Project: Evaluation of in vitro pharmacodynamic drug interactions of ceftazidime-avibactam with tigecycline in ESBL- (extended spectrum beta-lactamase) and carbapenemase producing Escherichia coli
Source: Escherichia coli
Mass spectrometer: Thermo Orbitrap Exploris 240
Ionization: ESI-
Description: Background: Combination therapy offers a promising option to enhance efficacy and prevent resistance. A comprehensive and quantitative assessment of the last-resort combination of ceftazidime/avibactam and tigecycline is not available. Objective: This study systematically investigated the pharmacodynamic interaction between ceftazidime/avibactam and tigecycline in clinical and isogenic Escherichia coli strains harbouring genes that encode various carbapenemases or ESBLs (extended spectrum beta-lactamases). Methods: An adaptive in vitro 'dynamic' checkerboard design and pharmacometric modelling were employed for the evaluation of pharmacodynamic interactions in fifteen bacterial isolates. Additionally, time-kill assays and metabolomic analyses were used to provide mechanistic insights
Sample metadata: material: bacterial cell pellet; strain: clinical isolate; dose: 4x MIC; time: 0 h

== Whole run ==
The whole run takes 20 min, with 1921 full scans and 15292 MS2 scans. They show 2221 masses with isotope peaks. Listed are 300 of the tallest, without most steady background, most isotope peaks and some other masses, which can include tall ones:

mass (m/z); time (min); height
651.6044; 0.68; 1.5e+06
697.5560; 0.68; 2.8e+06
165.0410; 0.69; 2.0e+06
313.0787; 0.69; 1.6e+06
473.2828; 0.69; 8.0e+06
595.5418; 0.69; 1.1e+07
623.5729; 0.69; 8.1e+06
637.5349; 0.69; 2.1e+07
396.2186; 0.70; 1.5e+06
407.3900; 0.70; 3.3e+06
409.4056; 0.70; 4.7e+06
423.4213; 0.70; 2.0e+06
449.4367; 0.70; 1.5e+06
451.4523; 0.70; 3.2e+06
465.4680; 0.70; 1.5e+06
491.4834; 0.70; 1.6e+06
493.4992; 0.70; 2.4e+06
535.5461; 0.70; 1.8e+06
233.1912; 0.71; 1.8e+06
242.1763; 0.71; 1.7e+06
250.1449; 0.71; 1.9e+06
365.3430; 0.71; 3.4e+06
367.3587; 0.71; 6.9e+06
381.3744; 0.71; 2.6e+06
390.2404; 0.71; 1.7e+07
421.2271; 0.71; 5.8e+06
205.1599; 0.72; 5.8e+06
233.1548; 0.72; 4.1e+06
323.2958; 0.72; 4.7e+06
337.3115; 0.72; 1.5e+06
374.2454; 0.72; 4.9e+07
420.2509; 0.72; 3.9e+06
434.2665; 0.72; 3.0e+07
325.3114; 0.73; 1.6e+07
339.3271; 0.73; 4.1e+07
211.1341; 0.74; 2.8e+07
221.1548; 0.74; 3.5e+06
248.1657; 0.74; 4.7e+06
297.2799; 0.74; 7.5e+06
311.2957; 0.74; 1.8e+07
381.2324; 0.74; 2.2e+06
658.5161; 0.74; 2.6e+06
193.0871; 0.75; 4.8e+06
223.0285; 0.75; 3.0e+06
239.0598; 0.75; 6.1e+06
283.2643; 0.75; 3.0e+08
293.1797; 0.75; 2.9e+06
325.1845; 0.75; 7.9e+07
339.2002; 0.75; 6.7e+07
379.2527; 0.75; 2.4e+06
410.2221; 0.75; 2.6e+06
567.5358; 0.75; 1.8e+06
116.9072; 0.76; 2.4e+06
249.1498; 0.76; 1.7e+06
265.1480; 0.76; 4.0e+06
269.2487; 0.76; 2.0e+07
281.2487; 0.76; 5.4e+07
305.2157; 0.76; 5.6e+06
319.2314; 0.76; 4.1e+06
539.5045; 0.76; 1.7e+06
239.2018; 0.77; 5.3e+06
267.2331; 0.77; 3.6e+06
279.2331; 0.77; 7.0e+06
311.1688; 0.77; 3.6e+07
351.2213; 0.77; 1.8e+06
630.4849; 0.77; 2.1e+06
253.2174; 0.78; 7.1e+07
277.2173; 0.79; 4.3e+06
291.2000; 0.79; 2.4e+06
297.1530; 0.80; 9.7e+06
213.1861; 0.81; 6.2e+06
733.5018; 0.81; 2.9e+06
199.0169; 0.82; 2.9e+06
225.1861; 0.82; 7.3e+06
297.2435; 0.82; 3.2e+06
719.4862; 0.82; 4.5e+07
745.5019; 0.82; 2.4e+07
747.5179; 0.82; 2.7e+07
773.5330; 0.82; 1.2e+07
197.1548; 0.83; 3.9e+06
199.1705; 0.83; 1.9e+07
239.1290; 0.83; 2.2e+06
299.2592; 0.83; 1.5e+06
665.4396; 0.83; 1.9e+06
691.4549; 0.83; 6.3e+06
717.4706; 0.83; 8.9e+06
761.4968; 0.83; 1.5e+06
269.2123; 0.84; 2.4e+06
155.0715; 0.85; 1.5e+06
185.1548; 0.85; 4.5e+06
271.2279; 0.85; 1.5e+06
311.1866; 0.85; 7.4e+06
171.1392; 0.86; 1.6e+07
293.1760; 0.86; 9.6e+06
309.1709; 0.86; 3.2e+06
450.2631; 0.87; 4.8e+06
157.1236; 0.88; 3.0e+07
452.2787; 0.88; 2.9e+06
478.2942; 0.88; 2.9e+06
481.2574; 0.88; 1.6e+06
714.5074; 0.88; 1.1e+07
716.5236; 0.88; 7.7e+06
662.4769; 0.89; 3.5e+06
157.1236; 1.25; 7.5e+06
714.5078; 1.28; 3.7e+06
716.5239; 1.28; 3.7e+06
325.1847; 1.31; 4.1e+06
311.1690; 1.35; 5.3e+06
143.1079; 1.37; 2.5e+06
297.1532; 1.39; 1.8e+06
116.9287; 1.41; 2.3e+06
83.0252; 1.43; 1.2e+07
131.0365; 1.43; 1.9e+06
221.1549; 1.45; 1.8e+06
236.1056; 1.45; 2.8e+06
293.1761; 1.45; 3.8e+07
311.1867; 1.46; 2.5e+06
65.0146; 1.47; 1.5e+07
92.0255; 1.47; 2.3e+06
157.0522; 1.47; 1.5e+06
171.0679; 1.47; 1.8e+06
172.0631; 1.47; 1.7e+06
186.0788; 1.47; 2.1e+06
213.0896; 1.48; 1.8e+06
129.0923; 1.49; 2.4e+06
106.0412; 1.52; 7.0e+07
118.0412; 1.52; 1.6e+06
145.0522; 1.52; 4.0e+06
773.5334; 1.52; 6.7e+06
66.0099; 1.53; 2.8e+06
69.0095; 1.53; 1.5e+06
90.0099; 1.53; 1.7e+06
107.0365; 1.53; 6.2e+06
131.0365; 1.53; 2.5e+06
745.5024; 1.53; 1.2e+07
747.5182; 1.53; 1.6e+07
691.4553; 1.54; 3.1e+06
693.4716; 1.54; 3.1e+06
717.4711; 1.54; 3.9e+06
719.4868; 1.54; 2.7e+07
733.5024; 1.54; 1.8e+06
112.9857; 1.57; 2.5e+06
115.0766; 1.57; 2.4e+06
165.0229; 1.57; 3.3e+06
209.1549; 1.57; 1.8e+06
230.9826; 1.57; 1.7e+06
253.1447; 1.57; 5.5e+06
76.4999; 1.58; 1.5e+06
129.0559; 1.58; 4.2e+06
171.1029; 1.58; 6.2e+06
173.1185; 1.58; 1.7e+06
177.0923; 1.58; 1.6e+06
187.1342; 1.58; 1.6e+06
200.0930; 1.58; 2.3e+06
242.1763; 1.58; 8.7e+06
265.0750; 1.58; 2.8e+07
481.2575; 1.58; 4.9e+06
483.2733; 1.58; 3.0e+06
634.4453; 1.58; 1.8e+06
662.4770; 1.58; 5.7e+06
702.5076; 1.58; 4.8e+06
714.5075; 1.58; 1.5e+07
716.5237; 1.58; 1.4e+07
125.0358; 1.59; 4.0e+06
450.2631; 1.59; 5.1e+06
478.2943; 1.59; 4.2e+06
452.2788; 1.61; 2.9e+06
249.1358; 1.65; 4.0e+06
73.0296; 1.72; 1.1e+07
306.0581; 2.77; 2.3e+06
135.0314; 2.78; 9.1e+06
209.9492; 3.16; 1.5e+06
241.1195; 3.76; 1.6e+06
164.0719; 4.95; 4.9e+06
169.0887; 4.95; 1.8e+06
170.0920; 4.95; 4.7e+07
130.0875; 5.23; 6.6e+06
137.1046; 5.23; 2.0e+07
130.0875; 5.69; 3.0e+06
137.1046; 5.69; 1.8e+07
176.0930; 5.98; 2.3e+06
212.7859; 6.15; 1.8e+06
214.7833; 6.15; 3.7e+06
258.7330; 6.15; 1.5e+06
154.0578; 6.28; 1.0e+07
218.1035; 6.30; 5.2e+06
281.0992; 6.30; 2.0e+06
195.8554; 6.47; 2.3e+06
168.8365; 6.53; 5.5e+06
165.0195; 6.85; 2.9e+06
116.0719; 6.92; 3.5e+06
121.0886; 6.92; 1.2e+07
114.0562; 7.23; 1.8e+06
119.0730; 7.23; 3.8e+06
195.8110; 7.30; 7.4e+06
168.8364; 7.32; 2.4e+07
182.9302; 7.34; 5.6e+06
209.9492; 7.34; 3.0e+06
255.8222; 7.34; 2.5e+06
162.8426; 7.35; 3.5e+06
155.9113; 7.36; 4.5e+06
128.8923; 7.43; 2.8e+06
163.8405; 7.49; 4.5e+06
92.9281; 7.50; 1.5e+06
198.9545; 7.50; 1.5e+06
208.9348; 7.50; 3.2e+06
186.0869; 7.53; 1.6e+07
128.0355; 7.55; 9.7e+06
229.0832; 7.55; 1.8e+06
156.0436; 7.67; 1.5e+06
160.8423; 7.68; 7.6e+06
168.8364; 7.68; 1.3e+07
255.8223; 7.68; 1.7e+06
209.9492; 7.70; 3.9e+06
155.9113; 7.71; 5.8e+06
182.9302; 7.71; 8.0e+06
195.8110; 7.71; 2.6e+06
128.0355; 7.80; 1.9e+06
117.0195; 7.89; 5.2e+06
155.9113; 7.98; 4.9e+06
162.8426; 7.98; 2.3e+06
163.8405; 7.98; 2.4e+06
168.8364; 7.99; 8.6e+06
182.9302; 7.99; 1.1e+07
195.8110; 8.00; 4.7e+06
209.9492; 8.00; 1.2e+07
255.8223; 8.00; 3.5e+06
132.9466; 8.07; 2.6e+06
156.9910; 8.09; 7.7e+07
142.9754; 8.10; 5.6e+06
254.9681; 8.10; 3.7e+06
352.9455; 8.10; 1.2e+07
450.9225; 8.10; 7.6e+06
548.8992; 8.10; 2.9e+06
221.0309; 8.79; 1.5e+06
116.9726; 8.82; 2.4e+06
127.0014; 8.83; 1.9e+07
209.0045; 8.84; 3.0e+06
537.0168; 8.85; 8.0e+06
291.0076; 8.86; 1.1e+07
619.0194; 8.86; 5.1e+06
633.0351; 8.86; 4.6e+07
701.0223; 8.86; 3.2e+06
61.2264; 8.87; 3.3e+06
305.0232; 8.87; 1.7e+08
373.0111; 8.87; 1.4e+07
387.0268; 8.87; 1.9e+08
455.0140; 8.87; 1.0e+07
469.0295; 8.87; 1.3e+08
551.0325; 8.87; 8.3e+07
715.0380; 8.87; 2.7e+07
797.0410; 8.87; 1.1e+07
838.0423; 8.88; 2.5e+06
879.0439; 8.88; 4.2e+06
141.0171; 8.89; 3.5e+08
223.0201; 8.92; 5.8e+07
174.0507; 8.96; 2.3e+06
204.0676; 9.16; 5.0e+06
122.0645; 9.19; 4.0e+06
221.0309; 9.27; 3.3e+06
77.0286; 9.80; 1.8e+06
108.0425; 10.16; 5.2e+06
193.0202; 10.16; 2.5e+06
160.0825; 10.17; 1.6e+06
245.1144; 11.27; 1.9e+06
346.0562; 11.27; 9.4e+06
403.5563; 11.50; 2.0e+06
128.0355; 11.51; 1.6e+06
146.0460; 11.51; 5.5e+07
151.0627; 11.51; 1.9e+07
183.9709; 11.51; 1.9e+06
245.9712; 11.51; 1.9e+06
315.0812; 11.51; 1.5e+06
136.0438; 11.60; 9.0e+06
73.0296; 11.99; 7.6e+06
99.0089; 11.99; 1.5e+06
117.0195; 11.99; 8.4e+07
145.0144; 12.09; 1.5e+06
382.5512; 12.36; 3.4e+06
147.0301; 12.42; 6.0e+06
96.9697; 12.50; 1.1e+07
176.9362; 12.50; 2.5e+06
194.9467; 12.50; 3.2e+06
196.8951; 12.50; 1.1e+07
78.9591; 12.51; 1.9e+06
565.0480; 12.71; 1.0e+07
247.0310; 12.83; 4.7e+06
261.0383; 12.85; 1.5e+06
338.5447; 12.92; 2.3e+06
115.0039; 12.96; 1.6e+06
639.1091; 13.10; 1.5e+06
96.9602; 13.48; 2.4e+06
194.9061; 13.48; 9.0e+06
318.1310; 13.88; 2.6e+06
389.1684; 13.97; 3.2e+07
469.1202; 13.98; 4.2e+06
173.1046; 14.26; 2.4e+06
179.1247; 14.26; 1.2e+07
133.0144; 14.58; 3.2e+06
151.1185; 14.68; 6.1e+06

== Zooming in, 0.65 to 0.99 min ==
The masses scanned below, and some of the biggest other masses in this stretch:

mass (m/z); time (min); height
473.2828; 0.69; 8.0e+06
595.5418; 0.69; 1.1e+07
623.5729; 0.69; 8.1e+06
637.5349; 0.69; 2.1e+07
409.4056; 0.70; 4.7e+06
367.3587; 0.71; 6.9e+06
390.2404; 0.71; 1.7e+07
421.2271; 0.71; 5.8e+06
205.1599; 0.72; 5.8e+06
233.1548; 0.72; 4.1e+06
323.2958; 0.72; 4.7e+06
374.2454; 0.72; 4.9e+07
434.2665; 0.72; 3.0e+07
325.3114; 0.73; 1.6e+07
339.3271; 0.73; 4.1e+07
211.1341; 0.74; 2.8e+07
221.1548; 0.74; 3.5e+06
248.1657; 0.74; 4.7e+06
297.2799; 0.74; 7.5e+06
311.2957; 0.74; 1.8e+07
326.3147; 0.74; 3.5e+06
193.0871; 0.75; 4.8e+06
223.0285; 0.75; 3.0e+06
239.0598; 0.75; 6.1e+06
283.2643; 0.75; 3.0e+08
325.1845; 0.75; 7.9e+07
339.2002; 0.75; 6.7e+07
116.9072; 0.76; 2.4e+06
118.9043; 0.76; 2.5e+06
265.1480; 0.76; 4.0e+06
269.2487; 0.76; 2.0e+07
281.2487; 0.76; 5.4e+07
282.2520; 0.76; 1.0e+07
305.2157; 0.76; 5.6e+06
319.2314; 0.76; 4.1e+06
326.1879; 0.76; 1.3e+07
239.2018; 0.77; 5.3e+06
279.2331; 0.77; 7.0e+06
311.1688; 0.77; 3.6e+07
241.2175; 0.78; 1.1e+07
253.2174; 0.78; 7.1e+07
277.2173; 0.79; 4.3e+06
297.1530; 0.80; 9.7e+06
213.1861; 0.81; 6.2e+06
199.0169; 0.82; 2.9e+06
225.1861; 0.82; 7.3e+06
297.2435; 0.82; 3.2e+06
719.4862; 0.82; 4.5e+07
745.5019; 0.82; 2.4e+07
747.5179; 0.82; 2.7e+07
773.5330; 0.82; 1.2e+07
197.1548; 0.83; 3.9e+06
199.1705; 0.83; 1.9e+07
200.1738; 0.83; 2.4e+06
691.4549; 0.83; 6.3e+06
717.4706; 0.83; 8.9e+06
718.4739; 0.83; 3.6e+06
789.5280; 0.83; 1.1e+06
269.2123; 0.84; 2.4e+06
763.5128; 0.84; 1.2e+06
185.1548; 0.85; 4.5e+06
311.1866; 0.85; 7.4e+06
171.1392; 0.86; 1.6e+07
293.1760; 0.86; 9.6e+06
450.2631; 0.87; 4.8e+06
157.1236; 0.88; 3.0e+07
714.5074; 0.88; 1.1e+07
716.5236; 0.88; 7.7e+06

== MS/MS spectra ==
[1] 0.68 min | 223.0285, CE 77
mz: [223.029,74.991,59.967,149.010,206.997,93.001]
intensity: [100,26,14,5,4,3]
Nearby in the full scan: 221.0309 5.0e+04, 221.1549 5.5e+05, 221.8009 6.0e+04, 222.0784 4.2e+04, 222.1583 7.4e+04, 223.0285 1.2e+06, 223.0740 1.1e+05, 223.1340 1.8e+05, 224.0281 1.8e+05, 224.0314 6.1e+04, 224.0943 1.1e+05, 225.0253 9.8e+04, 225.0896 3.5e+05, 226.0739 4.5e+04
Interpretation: Level 4: C7H11O6S-.
Peak assignments: 74.991 = C2H3OS- | 93.001 = C2H5O2S- | 149.010 = C4H5O6- | 206.997 = C6H7O6S- | 223.029 = C7H11O6S- precursor

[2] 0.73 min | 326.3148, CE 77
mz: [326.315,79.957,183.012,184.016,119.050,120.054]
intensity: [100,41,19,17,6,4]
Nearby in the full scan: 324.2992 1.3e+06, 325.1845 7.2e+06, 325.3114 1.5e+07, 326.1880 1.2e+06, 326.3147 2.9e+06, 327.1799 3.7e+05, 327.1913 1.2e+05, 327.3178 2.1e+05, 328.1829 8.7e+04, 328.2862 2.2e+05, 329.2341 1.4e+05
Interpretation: Tentative composition C21H41O2-. The selected precursor is its M+1 isotope peak.

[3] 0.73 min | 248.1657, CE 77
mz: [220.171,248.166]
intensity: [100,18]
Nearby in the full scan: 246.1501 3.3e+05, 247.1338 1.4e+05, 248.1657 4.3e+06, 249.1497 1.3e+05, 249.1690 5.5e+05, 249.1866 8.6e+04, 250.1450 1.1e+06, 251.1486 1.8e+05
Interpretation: Tentative composition C15H22NO2-. This scan alone may not settle the call. Estimated probability 0.80.
Peak assignments: 220.171 = C14H22NO- | 248.166 = C15H22NO2- precursor

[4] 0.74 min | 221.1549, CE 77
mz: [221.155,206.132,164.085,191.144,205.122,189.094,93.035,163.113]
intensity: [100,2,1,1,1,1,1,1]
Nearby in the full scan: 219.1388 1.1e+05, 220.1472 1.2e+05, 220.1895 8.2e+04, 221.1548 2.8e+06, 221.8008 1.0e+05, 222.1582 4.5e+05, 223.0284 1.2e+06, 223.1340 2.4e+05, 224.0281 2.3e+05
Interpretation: Tentatively 2,5-Di-tert-butylhydroquinone, CC(C)(C)c1cc(O)c(C(C)(C)C)cc1O (C14H22O2, [M-H]-). Estimated probability 0.52. Class: Benzene and substituted derivatives.
Peak assignments: 93.035 = C6H5O- | 163.113 = C11H15O- | 164.085 = C10H12O2-• | 191.144 = C13H19O- | 206.132 = C13H18O2-• | 221.155 = C14H21O2- precursor
Candidates for C14H22O2 [M-H]-, with the chance of each: 0.52 2,5-Di-tert-butylhydroquinone, CC(C)(C)c1cc(O)c(C(C)(C)C)cc1O | 0.21 2,6-Di-tert-butylhydroquinone, CC(C)(C)c1cc(O)cc(C(C)(C)C)c1O | 0.05 3,5-ditert-butylbenzene-1,2-diol, CC(C)(C)c1cc(O)c(O)c(C(C)(C)C)c1 | 0.22 not listed

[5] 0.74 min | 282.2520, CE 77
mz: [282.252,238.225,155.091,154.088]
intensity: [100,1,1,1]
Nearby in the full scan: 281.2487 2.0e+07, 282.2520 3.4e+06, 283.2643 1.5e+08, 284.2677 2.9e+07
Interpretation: Tentative composition C18H33O2-. The selected precursor is its M+1 isotope peak.

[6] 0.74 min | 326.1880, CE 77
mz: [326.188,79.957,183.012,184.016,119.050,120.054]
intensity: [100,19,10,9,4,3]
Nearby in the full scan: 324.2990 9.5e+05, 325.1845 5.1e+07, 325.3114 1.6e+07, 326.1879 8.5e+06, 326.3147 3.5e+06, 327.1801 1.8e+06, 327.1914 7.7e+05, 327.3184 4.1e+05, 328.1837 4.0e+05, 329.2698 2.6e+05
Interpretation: Ion C18H29O3S-, likely [M-H]- of C18H30O3S; structure open. The selected precursor is its M+1 isotope peak. Estimated probability 0.92.

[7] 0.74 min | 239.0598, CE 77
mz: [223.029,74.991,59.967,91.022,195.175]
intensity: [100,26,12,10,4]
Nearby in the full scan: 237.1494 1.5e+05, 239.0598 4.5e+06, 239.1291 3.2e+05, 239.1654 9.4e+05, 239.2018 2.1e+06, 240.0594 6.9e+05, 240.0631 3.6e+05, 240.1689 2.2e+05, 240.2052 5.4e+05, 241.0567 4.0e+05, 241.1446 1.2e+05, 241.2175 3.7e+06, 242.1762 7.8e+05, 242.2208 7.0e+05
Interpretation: Formula candidates: C8H15O6S- 0.89. If right, neutral C8H16O6S, [M-H]-. If C8H15O6S-: fragments: 223.029 C7H11O6S-, 91.022 C3H7OS-, 74.991 C2H3OS-.

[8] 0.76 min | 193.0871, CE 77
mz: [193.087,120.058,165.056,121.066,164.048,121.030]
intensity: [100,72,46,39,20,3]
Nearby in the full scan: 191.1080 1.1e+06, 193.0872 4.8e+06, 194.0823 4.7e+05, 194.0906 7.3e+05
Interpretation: Ion C11H13O3-, likely [M-H]- of C11H14O3; structure open. Estimated probability 0.99. Class: Benzene and substituted derivatives.
Peak assignments: 120.058 = C8H8O-• | 121.030 = C7H5O2- | 121.066 = C8H9O- | 164.048 = C9H8O3-• | 165.056 = C9H9O3- | 193.087 = C11H13O3- precursor

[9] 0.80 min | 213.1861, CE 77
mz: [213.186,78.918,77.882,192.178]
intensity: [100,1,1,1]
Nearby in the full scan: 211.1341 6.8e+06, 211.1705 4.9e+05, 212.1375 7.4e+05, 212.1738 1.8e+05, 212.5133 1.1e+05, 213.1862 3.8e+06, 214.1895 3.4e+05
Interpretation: Ion formula C13H25O2-; adduct and structure open.

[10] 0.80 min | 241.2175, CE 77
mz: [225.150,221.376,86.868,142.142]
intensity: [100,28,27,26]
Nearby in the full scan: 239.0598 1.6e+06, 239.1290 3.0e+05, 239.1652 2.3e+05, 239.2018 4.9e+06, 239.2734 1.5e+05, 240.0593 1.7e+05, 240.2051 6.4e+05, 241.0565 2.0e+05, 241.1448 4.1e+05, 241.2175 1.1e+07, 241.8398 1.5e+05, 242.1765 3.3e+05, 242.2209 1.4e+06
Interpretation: Ion formula C15H29O2-; adduct and structure open. Some main peaks are unassigned, so the spectrum may be mixed.

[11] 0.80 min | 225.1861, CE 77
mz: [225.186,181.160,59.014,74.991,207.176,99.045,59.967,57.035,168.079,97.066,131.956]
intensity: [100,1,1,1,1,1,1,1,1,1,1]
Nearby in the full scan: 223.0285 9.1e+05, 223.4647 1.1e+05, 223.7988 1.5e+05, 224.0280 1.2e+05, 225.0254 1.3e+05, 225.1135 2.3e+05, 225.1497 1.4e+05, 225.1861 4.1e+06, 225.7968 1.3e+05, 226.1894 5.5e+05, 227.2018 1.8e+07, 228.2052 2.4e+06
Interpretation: Ion formula C14H25O2-; adduct and structure open. Possibly formed in the source. Estimated probability 1.00.
Peak assignments: 57.035 = C3H5O- | 59.014 = C2H3O2- | 97.066 = C6H9O- | 99.045 = C5H7O2- | 181.160 = C12H21O- | 207.176 = C14H23O- | 225.186 = C14H25O2- precursor

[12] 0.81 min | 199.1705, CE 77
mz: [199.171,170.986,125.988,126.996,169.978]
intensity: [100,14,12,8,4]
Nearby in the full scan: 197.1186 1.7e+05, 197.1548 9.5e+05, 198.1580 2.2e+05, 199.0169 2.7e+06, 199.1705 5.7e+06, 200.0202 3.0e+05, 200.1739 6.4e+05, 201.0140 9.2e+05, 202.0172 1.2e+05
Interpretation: Ion formula C12H23O2-; adduct and structure open.

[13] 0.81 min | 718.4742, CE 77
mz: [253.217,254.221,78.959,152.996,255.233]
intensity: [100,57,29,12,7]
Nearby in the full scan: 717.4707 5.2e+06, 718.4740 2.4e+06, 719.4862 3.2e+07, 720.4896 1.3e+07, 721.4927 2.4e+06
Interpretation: Tentative composition C38H70O10P-.

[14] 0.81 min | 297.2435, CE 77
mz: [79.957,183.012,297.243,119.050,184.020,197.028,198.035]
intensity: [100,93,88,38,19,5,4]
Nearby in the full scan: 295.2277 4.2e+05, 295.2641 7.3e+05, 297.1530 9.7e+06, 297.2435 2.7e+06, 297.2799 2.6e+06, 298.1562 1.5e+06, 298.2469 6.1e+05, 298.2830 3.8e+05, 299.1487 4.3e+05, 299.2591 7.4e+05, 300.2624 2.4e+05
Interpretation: Ion C18H33O3-, likely [M-H]- of C18H34O3; structure open. The spectrum may be mixed.

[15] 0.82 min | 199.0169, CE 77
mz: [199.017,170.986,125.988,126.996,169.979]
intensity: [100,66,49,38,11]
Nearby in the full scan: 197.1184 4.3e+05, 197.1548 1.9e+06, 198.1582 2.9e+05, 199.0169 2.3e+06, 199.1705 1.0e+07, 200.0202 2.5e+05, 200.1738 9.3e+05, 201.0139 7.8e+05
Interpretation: Ion C9H8ClO3-, likely [M-H]- of C9H9ClO3; structure open. Estimated probability 0.98. Class: Benzene and substituted derivatives.
Peak assignments: 125.988 = C6H3ClO-• | 126.996 = C6H4ClO- | 169.979 = C7H3ClO3-• | 170.986 = C7H4ClO3- | 199.017 = C9H8ClO3- precursor

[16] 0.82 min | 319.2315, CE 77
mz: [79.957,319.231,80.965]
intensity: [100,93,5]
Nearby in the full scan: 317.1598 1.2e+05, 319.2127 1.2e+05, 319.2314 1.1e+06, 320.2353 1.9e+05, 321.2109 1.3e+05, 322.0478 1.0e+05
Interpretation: Ion C17H35O3S-, likely [M-H]- of C17H36O3S; structure open. This scan alone may not settle the call. Estimated probability 0.90.
Peak assignments: 80.965 = HO3S- | 319.231 = C17H35O3S- precursor

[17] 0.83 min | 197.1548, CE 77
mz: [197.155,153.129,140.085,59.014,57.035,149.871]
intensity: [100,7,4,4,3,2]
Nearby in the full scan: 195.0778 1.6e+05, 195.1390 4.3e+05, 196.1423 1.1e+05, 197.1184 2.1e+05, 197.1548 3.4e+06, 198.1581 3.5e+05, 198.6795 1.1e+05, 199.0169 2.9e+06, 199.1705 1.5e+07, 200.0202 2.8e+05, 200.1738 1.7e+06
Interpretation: Ion formula C12H21O2-; adduct and structure open. Estimated probability 1.00.
Peak assignments: 57.035 = C3H5O- | 59.014 = C2H3O2- | 153.129 = C10H17O- | 197.155 = C12H21O2- precursor

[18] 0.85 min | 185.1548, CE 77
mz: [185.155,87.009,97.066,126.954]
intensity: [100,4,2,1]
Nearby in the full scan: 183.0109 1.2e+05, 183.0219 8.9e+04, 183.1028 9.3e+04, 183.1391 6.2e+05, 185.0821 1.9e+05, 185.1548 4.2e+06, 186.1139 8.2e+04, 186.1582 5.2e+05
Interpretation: Ion C11H21O2-, likely [M-H]- of C11H22O2; structure open.

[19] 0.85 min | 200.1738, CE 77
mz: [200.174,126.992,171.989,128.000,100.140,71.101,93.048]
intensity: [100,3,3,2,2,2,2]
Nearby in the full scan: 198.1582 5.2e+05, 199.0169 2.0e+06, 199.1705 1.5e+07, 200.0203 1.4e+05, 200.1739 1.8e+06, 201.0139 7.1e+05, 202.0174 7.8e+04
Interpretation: Ion formula C12H23O2-; adduct and structure open. The selected precursor is its M+1 isotope peak.

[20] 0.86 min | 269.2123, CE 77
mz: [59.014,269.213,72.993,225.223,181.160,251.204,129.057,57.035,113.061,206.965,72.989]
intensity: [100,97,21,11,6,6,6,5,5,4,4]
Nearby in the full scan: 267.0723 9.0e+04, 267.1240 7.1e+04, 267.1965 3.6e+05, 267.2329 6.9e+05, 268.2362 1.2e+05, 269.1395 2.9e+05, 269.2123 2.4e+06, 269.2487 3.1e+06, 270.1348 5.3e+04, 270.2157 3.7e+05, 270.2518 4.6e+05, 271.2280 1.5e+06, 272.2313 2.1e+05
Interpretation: Ion formula C16H29O3-; adduct and structure open. Possibly formed in the source. Estimated probability 0.99.
Peak assignments: 57.035 = C3H5O- | 59.014 = C2H3O2- | 72.993 = C2HO3- | 113.061 = C6H9O2- | 129.057 = C6H9O3- | 181.160 = C12H21O- | 225.223 = C15H29O- | 269.213 = C16H29O3- precursor

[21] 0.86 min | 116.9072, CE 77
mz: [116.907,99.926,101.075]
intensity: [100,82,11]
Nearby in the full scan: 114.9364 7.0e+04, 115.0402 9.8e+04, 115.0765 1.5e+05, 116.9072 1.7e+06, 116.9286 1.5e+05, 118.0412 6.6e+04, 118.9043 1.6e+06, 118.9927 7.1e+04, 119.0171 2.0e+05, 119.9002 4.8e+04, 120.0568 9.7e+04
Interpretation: Ion formula CCl3-; adduct and structure open. This scan alone may not settle the call.

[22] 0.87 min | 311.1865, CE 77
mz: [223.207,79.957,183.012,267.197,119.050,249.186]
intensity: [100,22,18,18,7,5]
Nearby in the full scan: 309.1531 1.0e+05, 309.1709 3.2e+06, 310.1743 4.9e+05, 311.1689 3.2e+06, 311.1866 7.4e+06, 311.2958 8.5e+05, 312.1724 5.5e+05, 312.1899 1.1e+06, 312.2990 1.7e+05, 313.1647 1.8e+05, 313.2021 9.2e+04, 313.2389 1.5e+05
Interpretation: Ion C17H27O5-, likely [M-H]- of C17H28O5; structure open. Estimated probability 0.96.
Peak assignments: 119.050 = C8H7O- | 223.207 = C15H27O- | 249.186 = C16H25O2- | 267.197 = C16H27O3-
Candidates for C17H28O5 [M-H]-, with the chance of each: 0.30 11-(2-hydroxy-3,4-dimethyl-5-oxofuran-2-yl)undecanoic acid, CC1=C(C)C(O)(CCCCCCCCCCC(=O)O)OC1=O | 0.07 COC(C)(C)CCCC(C)CC=C(C(=O)O)C(C)=CC(=O)O | 0.63 not listed

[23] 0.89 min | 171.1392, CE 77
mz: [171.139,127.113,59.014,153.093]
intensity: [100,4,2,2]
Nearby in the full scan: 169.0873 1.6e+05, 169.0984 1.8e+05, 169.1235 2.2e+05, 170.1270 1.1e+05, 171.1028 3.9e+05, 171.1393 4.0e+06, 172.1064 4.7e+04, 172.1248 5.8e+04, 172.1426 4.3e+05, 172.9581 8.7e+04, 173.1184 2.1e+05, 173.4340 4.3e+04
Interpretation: Ion C10H19O2-, likely [M-H]- of C10H20O2; structure open. Estimated probability 0.91.
Peak assignments: 59.014 = C2H3O2- | 127.113 = C8H15O- | 171.139 = C10H19O2- precursor

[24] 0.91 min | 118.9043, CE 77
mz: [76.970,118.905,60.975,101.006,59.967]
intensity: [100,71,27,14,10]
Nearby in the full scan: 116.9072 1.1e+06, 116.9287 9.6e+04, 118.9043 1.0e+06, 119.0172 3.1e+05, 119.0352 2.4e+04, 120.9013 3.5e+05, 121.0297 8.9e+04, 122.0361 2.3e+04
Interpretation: Reads as inorganic or metal-containing ion. Estimated probability 0.80.

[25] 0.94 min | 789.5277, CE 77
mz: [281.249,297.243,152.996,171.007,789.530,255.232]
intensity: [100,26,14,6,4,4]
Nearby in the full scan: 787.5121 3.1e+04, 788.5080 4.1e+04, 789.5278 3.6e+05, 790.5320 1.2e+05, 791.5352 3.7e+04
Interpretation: Ion C42H78O11P-, likely [M-H]- of C42H79O11P; structure open. Estimated probability 0.89. Class: Glycerophospholipids.
Peak assignments: 152.996 = C3H6O5P- | 171.007 = C3H8O6P- | 255.232 = C16H31O2- | 281.249 = C18H33O2- | 297.243 = C18H33O3- | 789.530 = C42H78O11P- precursor

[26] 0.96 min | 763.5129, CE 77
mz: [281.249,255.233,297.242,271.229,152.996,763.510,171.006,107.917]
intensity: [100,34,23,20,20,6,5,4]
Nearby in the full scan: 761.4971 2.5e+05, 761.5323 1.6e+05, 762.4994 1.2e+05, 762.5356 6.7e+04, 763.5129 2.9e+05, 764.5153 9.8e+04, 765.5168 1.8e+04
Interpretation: Tentative composition C40H76O11P-.
Peak assignments: 152.996 = C3H6O5P- | 171.006 = C3H8O6P- | 255.233 = C16H31O2- | 271.229 = C16H31O3- | 281.249 = C18H33O2- | 763.510 = C40H76O11P- precursor

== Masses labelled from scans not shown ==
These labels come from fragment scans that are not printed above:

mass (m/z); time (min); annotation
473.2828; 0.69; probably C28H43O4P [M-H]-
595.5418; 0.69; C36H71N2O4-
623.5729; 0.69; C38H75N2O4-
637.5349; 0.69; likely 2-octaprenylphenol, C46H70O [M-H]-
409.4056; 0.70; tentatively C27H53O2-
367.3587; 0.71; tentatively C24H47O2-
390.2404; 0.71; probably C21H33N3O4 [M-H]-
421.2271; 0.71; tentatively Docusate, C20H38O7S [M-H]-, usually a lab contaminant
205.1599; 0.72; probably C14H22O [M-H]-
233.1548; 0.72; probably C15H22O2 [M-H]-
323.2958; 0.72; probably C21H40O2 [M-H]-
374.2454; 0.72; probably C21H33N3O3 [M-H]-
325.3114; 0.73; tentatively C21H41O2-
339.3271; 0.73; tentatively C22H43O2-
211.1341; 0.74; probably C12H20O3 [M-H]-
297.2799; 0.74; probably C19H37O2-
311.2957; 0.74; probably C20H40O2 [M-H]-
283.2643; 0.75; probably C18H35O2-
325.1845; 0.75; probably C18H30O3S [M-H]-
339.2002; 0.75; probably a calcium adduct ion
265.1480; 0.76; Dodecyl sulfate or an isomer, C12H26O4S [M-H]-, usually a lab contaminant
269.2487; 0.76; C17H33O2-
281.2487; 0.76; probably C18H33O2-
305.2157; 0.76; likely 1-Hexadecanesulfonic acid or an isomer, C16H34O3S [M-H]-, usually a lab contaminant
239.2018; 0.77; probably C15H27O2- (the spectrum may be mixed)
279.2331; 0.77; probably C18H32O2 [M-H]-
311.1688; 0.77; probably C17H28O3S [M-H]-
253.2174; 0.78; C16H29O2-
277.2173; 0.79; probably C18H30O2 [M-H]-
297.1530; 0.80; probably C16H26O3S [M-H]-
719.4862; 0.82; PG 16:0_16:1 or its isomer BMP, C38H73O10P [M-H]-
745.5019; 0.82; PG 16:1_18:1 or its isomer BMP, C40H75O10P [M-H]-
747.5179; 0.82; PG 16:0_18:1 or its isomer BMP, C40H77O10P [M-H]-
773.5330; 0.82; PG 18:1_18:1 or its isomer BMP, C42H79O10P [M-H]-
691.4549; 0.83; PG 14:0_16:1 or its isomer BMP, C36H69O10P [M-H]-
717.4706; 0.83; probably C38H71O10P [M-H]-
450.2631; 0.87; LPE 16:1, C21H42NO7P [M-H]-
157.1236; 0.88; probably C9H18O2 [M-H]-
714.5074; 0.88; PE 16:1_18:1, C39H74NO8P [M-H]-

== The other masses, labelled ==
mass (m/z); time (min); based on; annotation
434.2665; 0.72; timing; probably [M+CH3COO]- of the molecule that gives 374.2454 (C21H33N3O3)
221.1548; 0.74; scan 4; tentatively 2,5-Di-tert-butylhydroquinone, C14H22O2 [M-H]-, usually a lab contaminant
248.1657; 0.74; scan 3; tentatively C15H22NO2-
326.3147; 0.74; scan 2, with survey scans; probably an isotope peak of 325.3114
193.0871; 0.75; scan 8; probably C11H14O3 [M-H]-
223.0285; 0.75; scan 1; C7H11O6S-
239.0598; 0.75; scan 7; unknown
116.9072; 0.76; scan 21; probably CCl3-
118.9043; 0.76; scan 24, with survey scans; probably an isotope peak of 116.9072
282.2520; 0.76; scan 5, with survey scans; probably an isotope peak of 281.2487
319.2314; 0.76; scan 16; probably C17H36O3S [M-H]-
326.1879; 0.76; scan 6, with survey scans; probably an isotope peak of 325.1845
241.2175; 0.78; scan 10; probably C15H29O2- (the spectrum may be mixed)
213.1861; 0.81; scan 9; probably C13H25O2-
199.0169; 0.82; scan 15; probably C9H9ClO3 [M-H]-
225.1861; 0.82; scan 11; C14H25O2-
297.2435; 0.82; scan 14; probably C18H34O3 [M-H]- (the spectrum may be mixed)
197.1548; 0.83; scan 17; C12H21O2-
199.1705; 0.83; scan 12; probably C12H23O2-
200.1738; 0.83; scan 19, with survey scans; probably an isotope peak of 199.1705
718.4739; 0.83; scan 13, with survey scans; probably an isotope peak of 717.4706
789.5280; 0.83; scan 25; probably C42H79O11P [M-H]-
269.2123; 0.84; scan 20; C16H29O3-
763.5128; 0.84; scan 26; tentatively C40H76O11P-
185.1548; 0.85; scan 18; probably C11H22O2 [M-H]-
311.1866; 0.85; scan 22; probably C17H28O5 [M-H]-
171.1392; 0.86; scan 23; probably C10H20O2 [M-H]-
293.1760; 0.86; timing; probably [M-H-H2O]- of the molecule that gives 311.1866 (C17H28O5)
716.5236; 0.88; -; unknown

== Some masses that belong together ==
- At 0.72 min, 2 masses probably come from one molecule, C21H33N3O3: 374.2454 [M-H]- and 434.2665 [M+CH3COO]-.
- At 0.85 min, 2 masses probably come from one molecule, C17H28O5: 311.1866 [M-H]- and 293.1760 [M-H-H2O]-.